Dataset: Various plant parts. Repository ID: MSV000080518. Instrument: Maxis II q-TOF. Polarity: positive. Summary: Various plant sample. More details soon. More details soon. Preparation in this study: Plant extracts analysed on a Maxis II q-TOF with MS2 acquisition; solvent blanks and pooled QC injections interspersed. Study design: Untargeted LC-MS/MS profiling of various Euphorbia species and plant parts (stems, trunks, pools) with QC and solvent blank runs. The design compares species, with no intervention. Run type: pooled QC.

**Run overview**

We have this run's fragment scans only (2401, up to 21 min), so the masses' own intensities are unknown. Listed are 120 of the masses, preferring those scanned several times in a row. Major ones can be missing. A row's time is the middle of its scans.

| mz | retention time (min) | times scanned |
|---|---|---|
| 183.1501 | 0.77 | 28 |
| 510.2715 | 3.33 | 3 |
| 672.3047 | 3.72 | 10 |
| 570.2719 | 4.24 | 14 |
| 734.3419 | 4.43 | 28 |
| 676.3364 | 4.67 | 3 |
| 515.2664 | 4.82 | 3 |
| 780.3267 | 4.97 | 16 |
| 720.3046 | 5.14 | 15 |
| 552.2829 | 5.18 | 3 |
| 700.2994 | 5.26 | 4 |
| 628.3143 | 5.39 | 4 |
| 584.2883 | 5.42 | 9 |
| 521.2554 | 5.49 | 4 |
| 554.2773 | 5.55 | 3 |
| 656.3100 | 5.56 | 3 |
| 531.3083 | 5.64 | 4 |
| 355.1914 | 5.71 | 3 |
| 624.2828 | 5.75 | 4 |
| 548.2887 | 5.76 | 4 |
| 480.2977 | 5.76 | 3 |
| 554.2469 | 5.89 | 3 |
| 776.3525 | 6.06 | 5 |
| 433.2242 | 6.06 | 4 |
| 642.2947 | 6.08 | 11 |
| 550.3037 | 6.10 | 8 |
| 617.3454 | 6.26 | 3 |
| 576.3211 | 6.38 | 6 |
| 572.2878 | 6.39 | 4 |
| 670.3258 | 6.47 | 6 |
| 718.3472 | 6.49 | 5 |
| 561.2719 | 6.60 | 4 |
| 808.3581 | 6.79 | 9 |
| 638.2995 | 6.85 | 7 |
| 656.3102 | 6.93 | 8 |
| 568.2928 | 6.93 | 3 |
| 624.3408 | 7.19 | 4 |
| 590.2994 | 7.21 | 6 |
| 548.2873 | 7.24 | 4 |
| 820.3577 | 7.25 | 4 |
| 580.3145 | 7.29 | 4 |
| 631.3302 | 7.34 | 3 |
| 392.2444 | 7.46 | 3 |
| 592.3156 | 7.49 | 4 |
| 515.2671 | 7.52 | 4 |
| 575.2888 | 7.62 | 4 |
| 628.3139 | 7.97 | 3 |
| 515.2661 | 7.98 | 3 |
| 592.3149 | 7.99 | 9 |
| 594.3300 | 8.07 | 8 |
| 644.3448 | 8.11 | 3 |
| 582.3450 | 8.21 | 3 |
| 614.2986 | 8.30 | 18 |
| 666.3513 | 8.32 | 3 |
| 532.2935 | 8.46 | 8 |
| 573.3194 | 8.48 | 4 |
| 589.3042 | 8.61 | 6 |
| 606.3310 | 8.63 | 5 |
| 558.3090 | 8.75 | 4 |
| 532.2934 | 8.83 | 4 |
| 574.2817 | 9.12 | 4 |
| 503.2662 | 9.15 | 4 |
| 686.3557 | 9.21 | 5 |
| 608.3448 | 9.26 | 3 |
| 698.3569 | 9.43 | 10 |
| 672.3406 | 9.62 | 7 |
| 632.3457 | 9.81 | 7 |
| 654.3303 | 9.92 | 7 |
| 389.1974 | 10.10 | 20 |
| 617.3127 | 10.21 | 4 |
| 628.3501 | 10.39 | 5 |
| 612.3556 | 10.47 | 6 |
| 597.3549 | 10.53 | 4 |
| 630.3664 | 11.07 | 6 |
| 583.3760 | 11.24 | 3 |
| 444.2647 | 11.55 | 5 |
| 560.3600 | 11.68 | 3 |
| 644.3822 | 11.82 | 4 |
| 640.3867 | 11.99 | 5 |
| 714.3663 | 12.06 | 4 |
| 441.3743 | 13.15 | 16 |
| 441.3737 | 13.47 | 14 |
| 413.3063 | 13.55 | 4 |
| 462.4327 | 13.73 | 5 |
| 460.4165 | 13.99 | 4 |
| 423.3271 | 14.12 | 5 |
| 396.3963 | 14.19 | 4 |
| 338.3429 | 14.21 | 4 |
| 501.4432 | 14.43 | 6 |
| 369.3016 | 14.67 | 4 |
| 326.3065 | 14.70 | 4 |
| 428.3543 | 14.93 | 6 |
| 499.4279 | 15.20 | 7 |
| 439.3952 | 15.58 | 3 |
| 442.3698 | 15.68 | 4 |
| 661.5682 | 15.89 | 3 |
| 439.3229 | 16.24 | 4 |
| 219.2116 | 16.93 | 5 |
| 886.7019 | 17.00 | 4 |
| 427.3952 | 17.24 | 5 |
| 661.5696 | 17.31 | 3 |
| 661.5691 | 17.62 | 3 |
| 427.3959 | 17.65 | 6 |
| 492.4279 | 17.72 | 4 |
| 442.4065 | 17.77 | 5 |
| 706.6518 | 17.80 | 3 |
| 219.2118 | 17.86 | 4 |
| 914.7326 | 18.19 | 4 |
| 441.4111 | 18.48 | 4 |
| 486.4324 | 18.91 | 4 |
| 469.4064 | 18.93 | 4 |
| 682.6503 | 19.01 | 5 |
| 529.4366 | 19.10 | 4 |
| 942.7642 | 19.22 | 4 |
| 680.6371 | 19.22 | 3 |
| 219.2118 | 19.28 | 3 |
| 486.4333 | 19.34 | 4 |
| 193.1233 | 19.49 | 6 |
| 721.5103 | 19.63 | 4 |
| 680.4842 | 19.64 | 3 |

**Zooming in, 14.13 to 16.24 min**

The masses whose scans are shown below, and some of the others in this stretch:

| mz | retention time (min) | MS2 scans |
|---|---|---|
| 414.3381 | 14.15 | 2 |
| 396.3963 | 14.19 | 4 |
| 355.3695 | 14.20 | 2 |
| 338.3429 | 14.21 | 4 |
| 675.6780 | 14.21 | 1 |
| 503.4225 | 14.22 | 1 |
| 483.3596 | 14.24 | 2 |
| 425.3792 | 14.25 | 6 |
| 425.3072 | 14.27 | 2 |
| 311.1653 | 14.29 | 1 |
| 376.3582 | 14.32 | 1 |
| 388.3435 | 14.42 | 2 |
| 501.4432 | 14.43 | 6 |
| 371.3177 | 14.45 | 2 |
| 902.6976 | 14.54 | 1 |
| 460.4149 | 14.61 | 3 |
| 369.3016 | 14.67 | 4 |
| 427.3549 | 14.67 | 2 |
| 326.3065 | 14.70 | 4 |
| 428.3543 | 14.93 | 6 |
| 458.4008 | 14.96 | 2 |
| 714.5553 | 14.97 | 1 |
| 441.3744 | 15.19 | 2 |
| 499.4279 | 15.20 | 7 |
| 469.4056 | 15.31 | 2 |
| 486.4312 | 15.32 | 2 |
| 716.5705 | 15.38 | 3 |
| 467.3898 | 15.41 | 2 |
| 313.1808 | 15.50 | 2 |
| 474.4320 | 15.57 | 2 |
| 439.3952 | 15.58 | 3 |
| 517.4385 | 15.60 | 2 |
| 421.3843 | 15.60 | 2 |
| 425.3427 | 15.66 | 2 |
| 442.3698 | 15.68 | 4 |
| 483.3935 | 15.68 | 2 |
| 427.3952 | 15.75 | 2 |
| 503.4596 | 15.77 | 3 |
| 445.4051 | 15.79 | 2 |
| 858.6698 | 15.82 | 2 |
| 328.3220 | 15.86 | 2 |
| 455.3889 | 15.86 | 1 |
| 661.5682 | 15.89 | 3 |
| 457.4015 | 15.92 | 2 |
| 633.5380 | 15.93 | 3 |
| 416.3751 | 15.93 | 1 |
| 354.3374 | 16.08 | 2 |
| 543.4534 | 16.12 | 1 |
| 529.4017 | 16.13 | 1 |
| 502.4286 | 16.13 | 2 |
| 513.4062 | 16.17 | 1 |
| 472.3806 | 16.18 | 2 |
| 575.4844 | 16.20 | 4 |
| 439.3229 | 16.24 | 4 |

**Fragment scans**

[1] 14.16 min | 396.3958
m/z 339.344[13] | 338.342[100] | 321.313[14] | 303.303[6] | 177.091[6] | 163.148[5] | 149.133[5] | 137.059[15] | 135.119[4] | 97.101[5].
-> Ion formula probably C24H50N3O+. Another ion of the same compound would help confirm this.
Peak formulas, by exact mass:
  m/z 338.342 C22H44NO+ (loss of C2H6N2)
  m/z 321.313 C22H41O+ (loss of C2H9N3)
  m/z 303.303 C22H39+
  m/z 163.148 C12H19+
  m/z 149.133 C11H17+
  m/z 97.101 C7H13+

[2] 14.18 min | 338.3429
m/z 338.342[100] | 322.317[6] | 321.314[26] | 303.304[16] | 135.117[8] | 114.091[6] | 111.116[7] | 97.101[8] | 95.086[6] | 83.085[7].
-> Ion formula C22H44NO+; adduct and structure open. Class: Fatty Acyls.
Peak formulas, by exact mass:
  m/z 338.342 C22H44NO+ (precursor)
  m/z 321.314 C22H41O+ (loss of NH3)
  m/z 303.304 C22H39+ (loss of H2O + NH3)
  m/z 135.117 C10H15+
  m/z 114.091 C6H12NO+
  m/z 111.116 C8H15+
  m/z 97.101 C7H13+
  m/z 95.086 C7H11+
  m/z 83.085 C6H11+

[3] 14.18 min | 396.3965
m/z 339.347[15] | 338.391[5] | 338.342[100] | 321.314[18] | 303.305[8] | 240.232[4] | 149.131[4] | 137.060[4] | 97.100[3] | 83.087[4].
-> Ion formula probably C24H50N3O+. Another ion of the same compound would help confirm this.
Peak formulas, by exact mass:
  m/z 338.342 C22H44NO+ (loss of C2H6N2)
  m/z 321.314 C22H41O+ (loss of C2H9N3)
  m/z 303.305 C22H39+
  m/z 83.087 C6H11+

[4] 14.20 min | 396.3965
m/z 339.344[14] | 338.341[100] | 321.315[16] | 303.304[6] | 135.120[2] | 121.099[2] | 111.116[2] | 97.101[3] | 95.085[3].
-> Ion formula probably C24H50N3O+. Another ion of the same compound would help confirm this.
Peak formulas, by exact mass:
  m/z 338.341 C22H44NO+ (loss of C2H6N2)
  m/z 321.315 C22H41O+ (loss of C2H9N3)
  m/z 303.304 C22H39+

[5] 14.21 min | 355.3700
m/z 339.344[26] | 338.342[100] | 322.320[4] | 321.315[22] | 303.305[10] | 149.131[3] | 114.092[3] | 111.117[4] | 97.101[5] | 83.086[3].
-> Ion formula probably C22H47N2O+.
Peak formulas, by exact mass:
  m/z 338.342 C22H44NO+ (loss of NH3)
  m/z 111.117 C8H15+
  m/z 97.101 C7H13+

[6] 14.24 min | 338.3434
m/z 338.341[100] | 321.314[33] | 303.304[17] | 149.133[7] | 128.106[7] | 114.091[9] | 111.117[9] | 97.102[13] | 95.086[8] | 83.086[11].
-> Ion formula C22H44NO+; adduct and structure open. Class: Fatty Acyls.
Peak formulas, by exact mass:
  m/z 338.341 C22H44NO+ (precursor)
  m/z 321.314 C22H41O+ (loss of NH3)
  m/z 303.304 C22H39+ (loss of H2O + NH3)
  m/z 149.133 C11H17+
  m/z 128.106 C7H14NO+
  m/z 114.091 C6H12NO+
  m/z 111.117 C8H15+
  m/z 97.102 C7H13+
  m/z 95.086 C7H11+
  m/z 83.086 C6H11+

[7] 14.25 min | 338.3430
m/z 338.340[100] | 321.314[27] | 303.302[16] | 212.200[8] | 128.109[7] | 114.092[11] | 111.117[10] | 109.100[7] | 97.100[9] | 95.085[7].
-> Ion formula C22H44NO+; adduct and structure open.
Peak formulas, by exact mass:
  m/z 338.340 C22H44NO+ (precursor)
  m/z 321.314 C22H41O+ (loss of NH3)
  m/z 303.302 C22H39+ (loss of H2O + NH3)
  m/z 212.200 C13H26NO+ (loss of C9H18)
  m/z 128.109 C7H14NO+
  m/z 114.092 C6H12NO+
  m/z 111.117 C8H15+
  m/z 109.100 C8H13+
  m/z 97.100 C7H13+
  m/z 95.085 C7H11+

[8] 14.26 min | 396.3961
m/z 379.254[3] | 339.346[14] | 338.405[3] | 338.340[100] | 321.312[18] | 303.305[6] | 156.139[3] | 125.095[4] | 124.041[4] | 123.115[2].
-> Ion formula probably C24H50N3O+. Another ion of the same compound would help confirm this.
Peak formulas, by exact mass:
  m/z 338.340 C22H44NO+ (loss of C2H6N2)
  m/z 321.312 C22H41O+ (loss of C2H9N3)
  m/z 303.305 C22H39+
  m/z 125.095 C8H13O+

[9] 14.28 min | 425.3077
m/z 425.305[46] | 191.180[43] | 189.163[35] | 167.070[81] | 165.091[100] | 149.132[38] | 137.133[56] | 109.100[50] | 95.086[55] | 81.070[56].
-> Ion formula C28H41O3+; adduct and structure open. Class: Prenol lipids.
Chance of each structure for C28H40O3 [M+H]+:
  0.26 COC1=CC(=O)C(C)=C(CC=C(C)CCC=C(C)CCC=C(C)CCC=C(C)C)C1=O
  0.74 not listed
Peak formulas, by exact mass:
  m/z 425.305 C28H41O3+ (precursor)
  m/z 191.180 C14H23+
  m/z 189.163 C14H21+
  m/z 167.070 C9H11O3+
  m/z 165.091 C10H13O2+
  m/z 149.132 C11H17+
  m/z 137.133 C10H17+
  m/z 109.100 C8H13+
  m/z 95.086 C7H11+
  m/z 81.070 C6H9+

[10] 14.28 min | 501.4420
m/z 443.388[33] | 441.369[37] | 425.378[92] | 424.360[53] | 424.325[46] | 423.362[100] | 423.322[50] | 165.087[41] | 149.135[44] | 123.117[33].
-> By mass alone: 123.117 C9H15+. Ranked ion formulas (unconfirmed): C32H57N2O2+ 0.44. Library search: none.

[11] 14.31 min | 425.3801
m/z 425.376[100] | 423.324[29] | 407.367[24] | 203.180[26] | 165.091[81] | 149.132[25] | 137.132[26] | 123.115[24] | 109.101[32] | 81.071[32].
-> Ion formula probably C30H49O+.
Peak formulas, by exact mass:
  m/z 425.376 C30H49O+ (precursor)
  m/z 407.367 C30H47+ (loss of H2O)
  m/z 203.180 C15H23+
  m/z 149.132 C11H17+
  m/z 137.132 C10H17+
  m/z 123.115 C9H15+
  m/z 109.101 C8H13+
  m/z 81.071 C6H9+

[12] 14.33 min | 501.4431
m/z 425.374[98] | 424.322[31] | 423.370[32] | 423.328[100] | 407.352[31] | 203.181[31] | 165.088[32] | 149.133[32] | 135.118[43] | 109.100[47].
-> Ion formula probably C32H57N2O2+. Another ion of the same compound would help confirm this.
Peak formulas, by exact mass:
  m/z 425.374 C30H49O+ (loss of C2H8N2O)
  m/z 423.370 C29H47N2+
  m/z 203.181 C15H23+
  m/z 149.133 C11H17+
  m/z 135.118 C10H15+
  m/z 109.100 C8H13+

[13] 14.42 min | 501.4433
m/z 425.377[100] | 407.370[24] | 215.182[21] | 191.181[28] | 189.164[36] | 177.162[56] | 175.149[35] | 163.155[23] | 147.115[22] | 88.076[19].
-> By mass alone: 163.155 C6H19N4O+, 88.076 C4H10NO+. Ranked ion formulas (unconfirmed): C32H57N2O2+ 0.17. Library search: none.

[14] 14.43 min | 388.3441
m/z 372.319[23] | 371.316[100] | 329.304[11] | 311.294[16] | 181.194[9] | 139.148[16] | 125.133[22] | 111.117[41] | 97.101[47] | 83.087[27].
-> Likely formula C22H42O4 ([M+NH4]+, ion C22H46NO4+).
Peak formulas, by exact mass:
  m/z 371.316 C22H43O4+ (loss of NH3)
  m/z 329.304 C20H41O3+ (loss of C2H5NO)
  m/z 311.294 C20H39O2+ (loss of C2H7NO2)
  m/z 181.194 C13H25+
  m/z 139.148 C10H19+
  m/z 125.133 C9H17+
  m/z 111.117 C8H15+
  m/z 97.101 C7H13+
  m/z 83.087 C6H11+

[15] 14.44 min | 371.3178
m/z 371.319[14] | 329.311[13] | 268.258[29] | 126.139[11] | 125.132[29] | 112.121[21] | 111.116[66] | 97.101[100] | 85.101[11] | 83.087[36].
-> Comes out with scan 14, and the two masses fit one molecule, C22H42O4, as [M+NH4]+ there and [M+H]+ here. The ion is then C22H43O4+.
Peak formulas, by exact mass:
  m/z 371.319 C22H43O4+ (precursor)
  m/z 125.132 C9H17+
  m/z 111.116 C8H15+
  m/z 97.101 C7H13+
  m/z 85.101 C6H13+
  m/z 83.087 C6H11+

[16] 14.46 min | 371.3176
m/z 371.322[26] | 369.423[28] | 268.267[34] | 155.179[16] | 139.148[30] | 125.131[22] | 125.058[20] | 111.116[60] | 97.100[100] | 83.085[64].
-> Elutes with scan 14, and together they fit one molecule, C22H42O4, as [M+NH4]+ there and [M+H]+ here. So this ion is probably C22H43O4+.
Peak formulas, by exact mass:
  m/z 155.179 C11H23+
  m/z 139.148 C10H19+
  m/z 125.131 C9H17+
  m/z 125.058 C7H9O2+
  m/z 111.116 C8H15+
  m/z 97.100 C7H13+
  m/z 83.085 C6H11+

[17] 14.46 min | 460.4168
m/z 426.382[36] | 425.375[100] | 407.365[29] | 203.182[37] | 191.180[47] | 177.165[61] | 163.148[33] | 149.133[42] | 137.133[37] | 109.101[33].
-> Likely formula C30H50O2 ([M+NH4]+, ion C30H54NO2+).
Chance of each structure for C30H50O2 [M+NH4]+:
  0.10 diepoxysqualene, CC(=CCCC=C(C)CCC=C(C)CCC1OC1(C)C)CCC=C(C)CCC1OC1(C)C
  0.04 CC(=CCCC=C(C)CCC1OC1(C)C)CCC=C(C)CCC=C(C)CCC1OC1(C)C
  0.03 Lup-20(29)-ene-2alpha,3beta-diol, C=C(C)C1CCC2(C)CCC3(C)C(CCC4C5(C)CC(O)C(O)C(C)(C)C5CCC43C)C12
  0.83 not listed
Peak formulas, by exact mass:
  m/z 425.375 C30H49O+ (loss of H2O + NH3)
  m/z 407.365 C30H47+ (loss of 2 H2O + NH3)
  m/z 191.180 C14H23+
  m/z 177.165 C13H21+
  m/z 163.148 C12H19+
  m/z 149.133 C11H17+
  m/z 137.133 C10H17+
  m/z 109.101 C8H13+

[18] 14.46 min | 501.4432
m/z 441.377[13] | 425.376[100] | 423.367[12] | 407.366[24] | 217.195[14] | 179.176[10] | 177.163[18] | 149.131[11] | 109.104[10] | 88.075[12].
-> Ion formula C32H57N2O2+; adduct and structure open. Another ion of the same compound would help confirm this.
Peak formulas, by exact mass:
  m/z 441.377 C30H49O2+ (loss of C2H8N2)
  m/z 425.376 C30H49O+ (loss of C2H8N2O)
  m/z 217.195 C16H25+
  m/z 177.163 C13H21+
  m/z 149.131 C11H17+
  m/z 88.075 C4H10NO+

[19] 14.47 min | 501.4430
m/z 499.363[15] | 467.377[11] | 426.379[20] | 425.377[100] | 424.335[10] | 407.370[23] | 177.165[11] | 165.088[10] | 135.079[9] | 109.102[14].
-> Ion formula C32H57N2O2+; adduct and structure open. Another ion of the same compound would help confirm this.
Peak formulas, by exact mass:
  m/z 425.377 C30H49O+ (loss of C2H8N2O)
  m/z 407.370 C30H47+
  m/z 177.165 C13H21+
  m/z 135.079 C9H11O+
  m/z 109.102 C8H13+

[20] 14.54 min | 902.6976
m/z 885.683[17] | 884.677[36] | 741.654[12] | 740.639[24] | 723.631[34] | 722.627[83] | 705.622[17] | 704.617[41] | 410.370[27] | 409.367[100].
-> Tentatively the lipid HexCer 44:2;O6 (C50H95NO12, [M+H]+).
Peak formulas, by exact mass:
  m/z 884.677 C50H94NO11+ (loss of H2O)
  m/z 741.654 C45H89O7+ (loss of C5H7NO5)
  m/z 740.639 C44H86NO7+ (loss of C6H10O5)
  m/z 722.627 C44H84NO6+ (loss of C6H12O6)
  m/z 704.617 C44H82NO5+ (loss of C6H14O7)
  m/z 409.367 C26H49O3+

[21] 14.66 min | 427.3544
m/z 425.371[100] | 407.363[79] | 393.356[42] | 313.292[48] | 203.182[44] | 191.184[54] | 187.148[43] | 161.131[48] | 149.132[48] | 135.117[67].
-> Ion formula probably C29H47O2+. This scan alone may not settle the call. Much of the strong signal is not assigned to this ion.

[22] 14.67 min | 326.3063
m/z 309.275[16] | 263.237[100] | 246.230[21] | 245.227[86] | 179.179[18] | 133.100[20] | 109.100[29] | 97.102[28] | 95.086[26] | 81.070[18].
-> Likely formula C20H36O2 ([M+NH4]+, ion C20H40NO2+). Class: Fatty Acyls.
Peak formulas, by exact mass:
  m/z 309.275 C20H37O2+ (loss of NH3)
  m/z 263.237 C18H31O+
  m/z 245.227 C18H29+
  m/z 179.179 C13H23+ (loss of C7H17NO2)
  m/z 133.100 C10H13+
  m/z 109.100 C8H13+
  m/z 97.102 C7H13+
  m/z 95.086 C7H11+
  m/z 81.070 C6H9+

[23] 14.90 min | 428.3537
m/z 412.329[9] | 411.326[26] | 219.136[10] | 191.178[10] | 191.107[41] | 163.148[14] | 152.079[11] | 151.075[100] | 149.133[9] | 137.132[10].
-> [M+NH4]+ of C28H42O2; probably gamma-Tocotrienol, CC(C)=CCCC(C)=CCCC(C)=CCCC1(C)CCc2cc(O)c(C)c(C)c2O1 or a near isomer. Class: Prenol lipids.
Chance of each structure for C28H42O2 [M+NH4]+:
  0.17 gamma-Tocotrienol, CC(C)=CCCC(C)=CCCC(C)=CCCC1(C)CCc2cc(O)c(C)c(C)c2O1
  0.17 beta-Tocotrienol, CC(C)=CCCC(C)=CCCC(C)=CCCC1(C)CCc2c(C)c(O)cc(C)c2O1
  0.04 CC(C)=CCCC(C)=CCCC(C)=CCCC1(C)CCc2c(cc(C)c(O)c2C)O1
  0.03 COc1ccc2c(c1C)CCC(C)(CCC=C(C)CCC=C(C)CCC=C(C)C)O2
  0.59 not listed
Peak formulas, by exact mass:
  m/z 411.326 C28H43O2+ (loss of NH3)
  m/z 219.136 C14H19O2+
  m/z 191.178 C14H23+
  m/z 191.107 C12H15O2+
  m/z 163.148 C12H19+
  m/z 151.075 C9H11O2+
  m/z 149.133 C11H17+
  m/z 137.132 C10H17+

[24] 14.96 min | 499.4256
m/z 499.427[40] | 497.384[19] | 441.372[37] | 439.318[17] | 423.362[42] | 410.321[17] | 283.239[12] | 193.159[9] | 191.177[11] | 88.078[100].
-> Ion formula probably C32H55N2O2+. Another ion of the same compound would help confirm this.

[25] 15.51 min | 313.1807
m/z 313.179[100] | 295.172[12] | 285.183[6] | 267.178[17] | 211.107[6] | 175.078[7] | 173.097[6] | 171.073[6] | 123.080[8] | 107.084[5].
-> Ion formula probably C20H25O3+.
Peak formulas, by exact mass:
  m/z 313.179 C20H25O3+ (precursor)
  m/z 295.172 C20H23O2+ (loss of H2O)
  m/z 285.183 C19H25O2+ (loss of CO)
  m/z 173.097 C12H13O+ (loss of C8H12O2)
  m/z 123.080 C8H11O+ (loss of C12H14O2)
  m/z 107.084 C8H11+

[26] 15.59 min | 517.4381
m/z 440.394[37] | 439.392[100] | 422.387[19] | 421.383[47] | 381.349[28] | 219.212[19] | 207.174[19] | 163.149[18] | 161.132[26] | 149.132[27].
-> Losses from the precursor: C6H6 to 439.392. By mass alone: 163.149 C12H19+. Ranked ion formulas (unconfirmed): C32H57N2O3+ 0.19; C35H58NaO+ 0.10. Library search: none.

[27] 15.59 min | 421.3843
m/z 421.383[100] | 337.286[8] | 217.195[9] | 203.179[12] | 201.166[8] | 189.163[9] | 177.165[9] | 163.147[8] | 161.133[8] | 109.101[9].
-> Ion formula probably C31H49+.
Peak formulas, by exact mass:
  m/z 421.383 C31H49+ (precursor)
  m/z 337.286 C25H37+ (loss of C6H12)
  m/z 217.195 C16H25+
  m/z 203.179 C15H23+
  m/z 189.163 C14H21+
  m/z 177.165 C13H21+
  m/z 163.147 C12H19+
  m/z 161.133 C12H17+
  m/z 109.101 C8H13+

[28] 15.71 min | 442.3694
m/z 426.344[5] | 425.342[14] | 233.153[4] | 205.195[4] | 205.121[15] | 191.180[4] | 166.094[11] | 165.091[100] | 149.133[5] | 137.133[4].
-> Tentatively alpha-Tocotrienol, CC(C)=CCCC(C)=CCCC(C)=CCCC1(C)CCc2c(C)c(O)c(C)c(C)c2O1 or a related isomer (C29H44O2, [M+NH4]+). Class: Prenol lipids.
Chance of each structure for C29H44O2 [M+NH4]+:
  0.37 alpha-Tocotrienol, CC(C)=CCCC(C)=CCCC(C)=CCCC1(C)CCc2c(C)c(O)c(C)c(C)c2O1
  0.03 COc1cc2c(c(C)c1C)OC(C)(CCC=C(C)CCC=C(C)CCC=C(C)C)CC2
  0.60 not listed
Peak formulas, by exact mass:
  m/z 425.342 C29H45O2+ (loss of NH3)
  m/z 205.195 C15H25+
  m/z 205.121 C13H17O2+
  m/z 191.180 C14H23+
  m/z 165.091 C10H13O2+
  m/z 149.133 C11H17+
  m/z 137.133 C10H17+

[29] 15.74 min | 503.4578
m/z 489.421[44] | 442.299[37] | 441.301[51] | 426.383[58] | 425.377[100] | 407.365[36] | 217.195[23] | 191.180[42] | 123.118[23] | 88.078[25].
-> Ion formula probably C32H59N2O2+.
Peak formulas, by exact mass:
  m/z 425.377 C30H49O+
  m/z 217.195 C16H25+
  m/z 191.180 C14H23+
  m/z 123.118 C9H15+

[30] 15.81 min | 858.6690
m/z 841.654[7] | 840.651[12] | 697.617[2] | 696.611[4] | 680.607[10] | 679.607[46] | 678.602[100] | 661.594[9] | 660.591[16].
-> Probably HexCer 42:2;O5, C48H91NO11, as [M+H]+.
Peak formulas, by exact mass:
  m/z 840.651 C48H90NO10+ (loss of H2O)
  m/z 696.611 C42H82NO6+ (loss of C6H10O5)
  m/z 678.602 C42H80NO5+ (loss of C6H12O6)
  m/z 660.591 C42H78NO4+ (loss of C6H14O7)

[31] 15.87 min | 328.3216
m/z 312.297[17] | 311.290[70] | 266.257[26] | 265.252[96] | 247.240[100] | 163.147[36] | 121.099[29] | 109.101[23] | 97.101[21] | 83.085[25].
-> Tentatively the lipid FA 18:1 ethyl ester (C20H38O2, [M+NH4]+).
Peak formulas, by exact mass:
  m/z 311.290 C20H39O2+ (loss of NH3)
  m/z 265.252 C18H33O+
  m/z 247.240 C18H31+
  m/z 163.147 C12H19+
  m/z 121.099 C9H13+
  m/z 109.101 C8H13+
  m/z 97.101 C7H13+
  m/z 83.085 C6H11+

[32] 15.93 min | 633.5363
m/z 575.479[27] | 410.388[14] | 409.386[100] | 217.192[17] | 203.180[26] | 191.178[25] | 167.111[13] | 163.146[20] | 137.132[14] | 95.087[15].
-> By mass alone: 95.087 C7H11+. Ranked ion formulas (unconfirmed): C42H69N2O2+ 0.14. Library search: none.

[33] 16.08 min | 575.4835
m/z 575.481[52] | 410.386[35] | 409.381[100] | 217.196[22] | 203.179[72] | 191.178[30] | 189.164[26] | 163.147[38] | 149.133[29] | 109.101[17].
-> Likely formula C40H62O2 ([M+H]+, ion C40H63O2+).
Peak formulas, by exact mass:
  m/z 575.481 C40H63O2+ (precursor)
  m/z 409.381 C30H49+ (loss of C10H14O2)
  m/z 217.196 C16H25+
  m/z 203.179 C15H23+
  m/z 191.178 C14H23+
  m/z 189.164 C14H21+
  m/z 163.147 C12H19+
  m/z 149.133 C11H17+
  m/z 109.101 C8H13+

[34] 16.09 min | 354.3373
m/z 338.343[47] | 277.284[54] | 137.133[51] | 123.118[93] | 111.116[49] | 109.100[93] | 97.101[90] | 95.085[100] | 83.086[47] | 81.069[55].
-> Likely formula C22H40O2 ([M+NH4]+, ion C22H44NO2+).
Peak formulas, by exact mass:
  m/z 137.133 C10H17+
  m/z 123.118 C9H15+
  m/z 111.116 C8H15+
  m/z 109.100 C8H13+
  m/z 97.101 C7H13+
  m/z 95.085 C7H11+
  m/z 83.086 C6H11+
  m/z 81.069 C6H9+

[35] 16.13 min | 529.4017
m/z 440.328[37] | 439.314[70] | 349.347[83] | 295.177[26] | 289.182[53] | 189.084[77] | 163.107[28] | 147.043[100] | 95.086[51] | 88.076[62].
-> By mass alone: 95.086 C7H11+, 88.076 C4H10NO+. No confident formula. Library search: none.

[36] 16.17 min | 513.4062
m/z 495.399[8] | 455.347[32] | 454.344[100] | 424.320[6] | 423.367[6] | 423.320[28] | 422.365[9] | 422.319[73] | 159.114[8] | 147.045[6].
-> Ion formula probably C32H53N2O3+. Another ion of the same compound would help confirm this.
Peak formulas, by exact mass:
  m/z 495.399 C32H51N2O2+ (loss of H2O)
  m/z 424.320 C28H42NO2+ (loss of C4H11NO)
  m/z 159.114 C7H15N2O2+
  m/z 147.045 C9H7O2+

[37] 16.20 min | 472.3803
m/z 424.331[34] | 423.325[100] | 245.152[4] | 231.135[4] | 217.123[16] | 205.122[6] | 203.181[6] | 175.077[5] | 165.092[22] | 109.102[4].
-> Tentatively COCc1c(O)c(C)c(C)c2c1CCC(C)(CCC=C(C)CCC=C(C)CCC=C(C)C)O2 or a related isomer (C30H46O3, [M+NH4]+).
Chance of each structure for C30H46O3 [M+NH4]+:
  0.12 COCc1c(O)c(C)c(C)c2c1CCC(C)(CCC=C(C)CCC=C(C)CCC=C(C)C)O2
  0.88 not listed
Peak formulas, by exact mass:
  m/z 423.325 C29H43O2+
  m/z 245.152 C16H21O2+
  m/z 231.135 C15H19O2+
  m/z 217.123 C14H17O2+
  m/z 205.122 C13H17O2+
  m/z 203.181 C15H23+
  m/z 175.077 C11H11O2+
  m/z 165.092 C10H13O2+

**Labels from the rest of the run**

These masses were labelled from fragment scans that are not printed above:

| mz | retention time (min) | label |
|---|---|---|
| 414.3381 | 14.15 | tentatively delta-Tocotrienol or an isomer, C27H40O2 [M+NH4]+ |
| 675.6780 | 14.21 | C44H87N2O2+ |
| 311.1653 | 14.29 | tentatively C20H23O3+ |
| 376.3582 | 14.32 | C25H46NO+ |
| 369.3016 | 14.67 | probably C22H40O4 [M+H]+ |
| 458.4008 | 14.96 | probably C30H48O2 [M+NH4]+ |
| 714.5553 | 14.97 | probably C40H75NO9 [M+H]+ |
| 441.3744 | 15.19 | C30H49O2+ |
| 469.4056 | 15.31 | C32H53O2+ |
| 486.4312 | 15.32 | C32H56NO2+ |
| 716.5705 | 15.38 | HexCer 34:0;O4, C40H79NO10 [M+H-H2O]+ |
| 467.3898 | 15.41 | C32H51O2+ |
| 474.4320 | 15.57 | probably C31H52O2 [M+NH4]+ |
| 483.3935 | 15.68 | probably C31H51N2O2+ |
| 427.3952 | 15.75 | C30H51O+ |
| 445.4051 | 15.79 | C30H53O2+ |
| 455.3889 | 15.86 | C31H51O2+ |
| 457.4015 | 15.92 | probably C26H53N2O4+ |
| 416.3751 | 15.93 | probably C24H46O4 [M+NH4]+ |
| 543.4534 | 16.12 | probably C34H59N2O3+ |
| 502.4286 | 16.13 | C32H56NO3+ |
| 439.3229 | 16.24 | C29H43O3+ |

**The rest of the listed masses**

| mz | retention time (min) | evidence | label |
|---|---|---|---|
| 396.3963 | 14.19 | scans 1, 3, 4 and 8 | tentatively C24H50N3O+ |
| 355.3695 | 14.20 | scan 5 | tentatively C22H47N2O+ |
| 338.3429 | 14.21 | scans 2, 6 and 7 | C22H44NO+ |
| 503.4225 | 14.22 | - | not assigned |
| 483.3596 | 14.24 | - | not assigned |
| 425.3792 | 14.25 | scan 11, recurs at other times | tentatively C30H49O+ (perhaps background, or a peak's tail) |
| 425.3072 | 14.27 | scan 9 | C28H41O3+ |
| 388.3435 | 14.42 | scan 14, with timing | probably [M+NH4]+ of the molecule that gives 371.3177 (C22H42O4) |
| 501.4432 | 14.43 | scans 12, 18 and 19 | tentatively C32H57N2O2+ |
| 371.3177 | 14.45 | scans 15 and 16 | probably C22H42O4 [M+H]+ |
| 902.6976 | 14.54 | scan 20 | tentatively HexCer 44:2;O6, C50H95NO12 [M+H]+ |
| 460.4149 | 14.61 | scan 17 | probably C30H50O2 [M+NH4]+ |
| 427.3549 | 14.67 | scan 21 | tentatively C29H47O2+ (the spectrum may be mixed) |
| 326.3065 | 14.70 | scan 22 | probably C20H36O2 [M+NH4]+ |
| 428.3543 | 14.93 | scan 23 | likely gamma-Tocotrienol or an isomer, C28H42O2 [M+NH4]+ |
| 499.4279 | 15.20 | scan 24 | tentatively C32H55N2O2+ |
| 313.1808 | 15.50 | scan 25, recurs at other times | tentatively C20H25O3+ (perhaps background, or a peak's tail) |
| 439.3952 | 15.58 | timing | probably [M+H-H2O]+ of the molecule that gives 474.4320 (C31H52O2) |
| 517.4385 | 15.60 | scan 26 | not assigned |
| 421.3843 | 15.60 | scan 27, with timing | probably [M+H-2H2O]+ of the molecule that gives 474.4320 (C31H52O2) |
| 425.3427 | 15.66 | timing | probably [M+H]+ of the molecule that gives 442.3698 (tentatively alpha-Tocotrienol or an isomer) |
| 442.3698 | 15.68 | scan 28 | tentatively alpha-Tocotrienol or an isomer, C29H44O2 [M+NH4]+ |
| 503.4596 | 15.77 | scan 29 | tentatively C32H59N2O2+ |
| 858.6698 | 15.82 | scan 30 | likely HexCer 42:2;O5, C48H91NO11 [M+H]+ |
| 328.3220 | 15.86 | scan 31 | tentatively FA 18:1 ethyl ester, C20H38O2 [M+NH4]+ |
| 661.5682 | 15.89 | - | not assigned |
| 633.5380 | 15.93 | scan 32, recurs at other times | not assigned (perhaps background, or a peak's tail) |
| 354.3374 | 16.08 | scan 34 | probably C22H40O2 [M+NH4]+ |
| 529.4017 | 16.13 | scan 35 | not assigned |
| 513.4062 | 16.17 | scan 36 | tentatively C32H53N2O3+ |
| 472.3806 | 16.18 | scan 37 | tentatively COCc1c(O)c(C)c(C)c2c1CCC(C)(CCC=C(C)CCC=C(C)CCC=C(C)C)O2 or an isomer, C30H46O3 [M+NH4]+ |
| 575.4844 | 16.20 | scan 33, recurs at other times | probably C40H62O2 [M+H]+ (perhaps background, or a peak's tail) |

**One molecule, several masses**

- At 14.45 min, 2 masses probably come from one molecule, C22H42O4: 371.3177 [M+H]+ and 388.3435 [M+NH4]+.
- At 15.57 min, 3 masses probably come from one molecule, C31H52O2: 474.4320 [M+NH4]+, 439.3952 [M+H-H2O]+ and 421.3843 [M+H-2H2O]+.
- At 15.68 min, 2 masses probably come from one molecule, tentatively alpha-Tocotrienol or an isomer (C29H44O2): 442.3698 [M+NH4]+ and 425.3427 [M+H]+.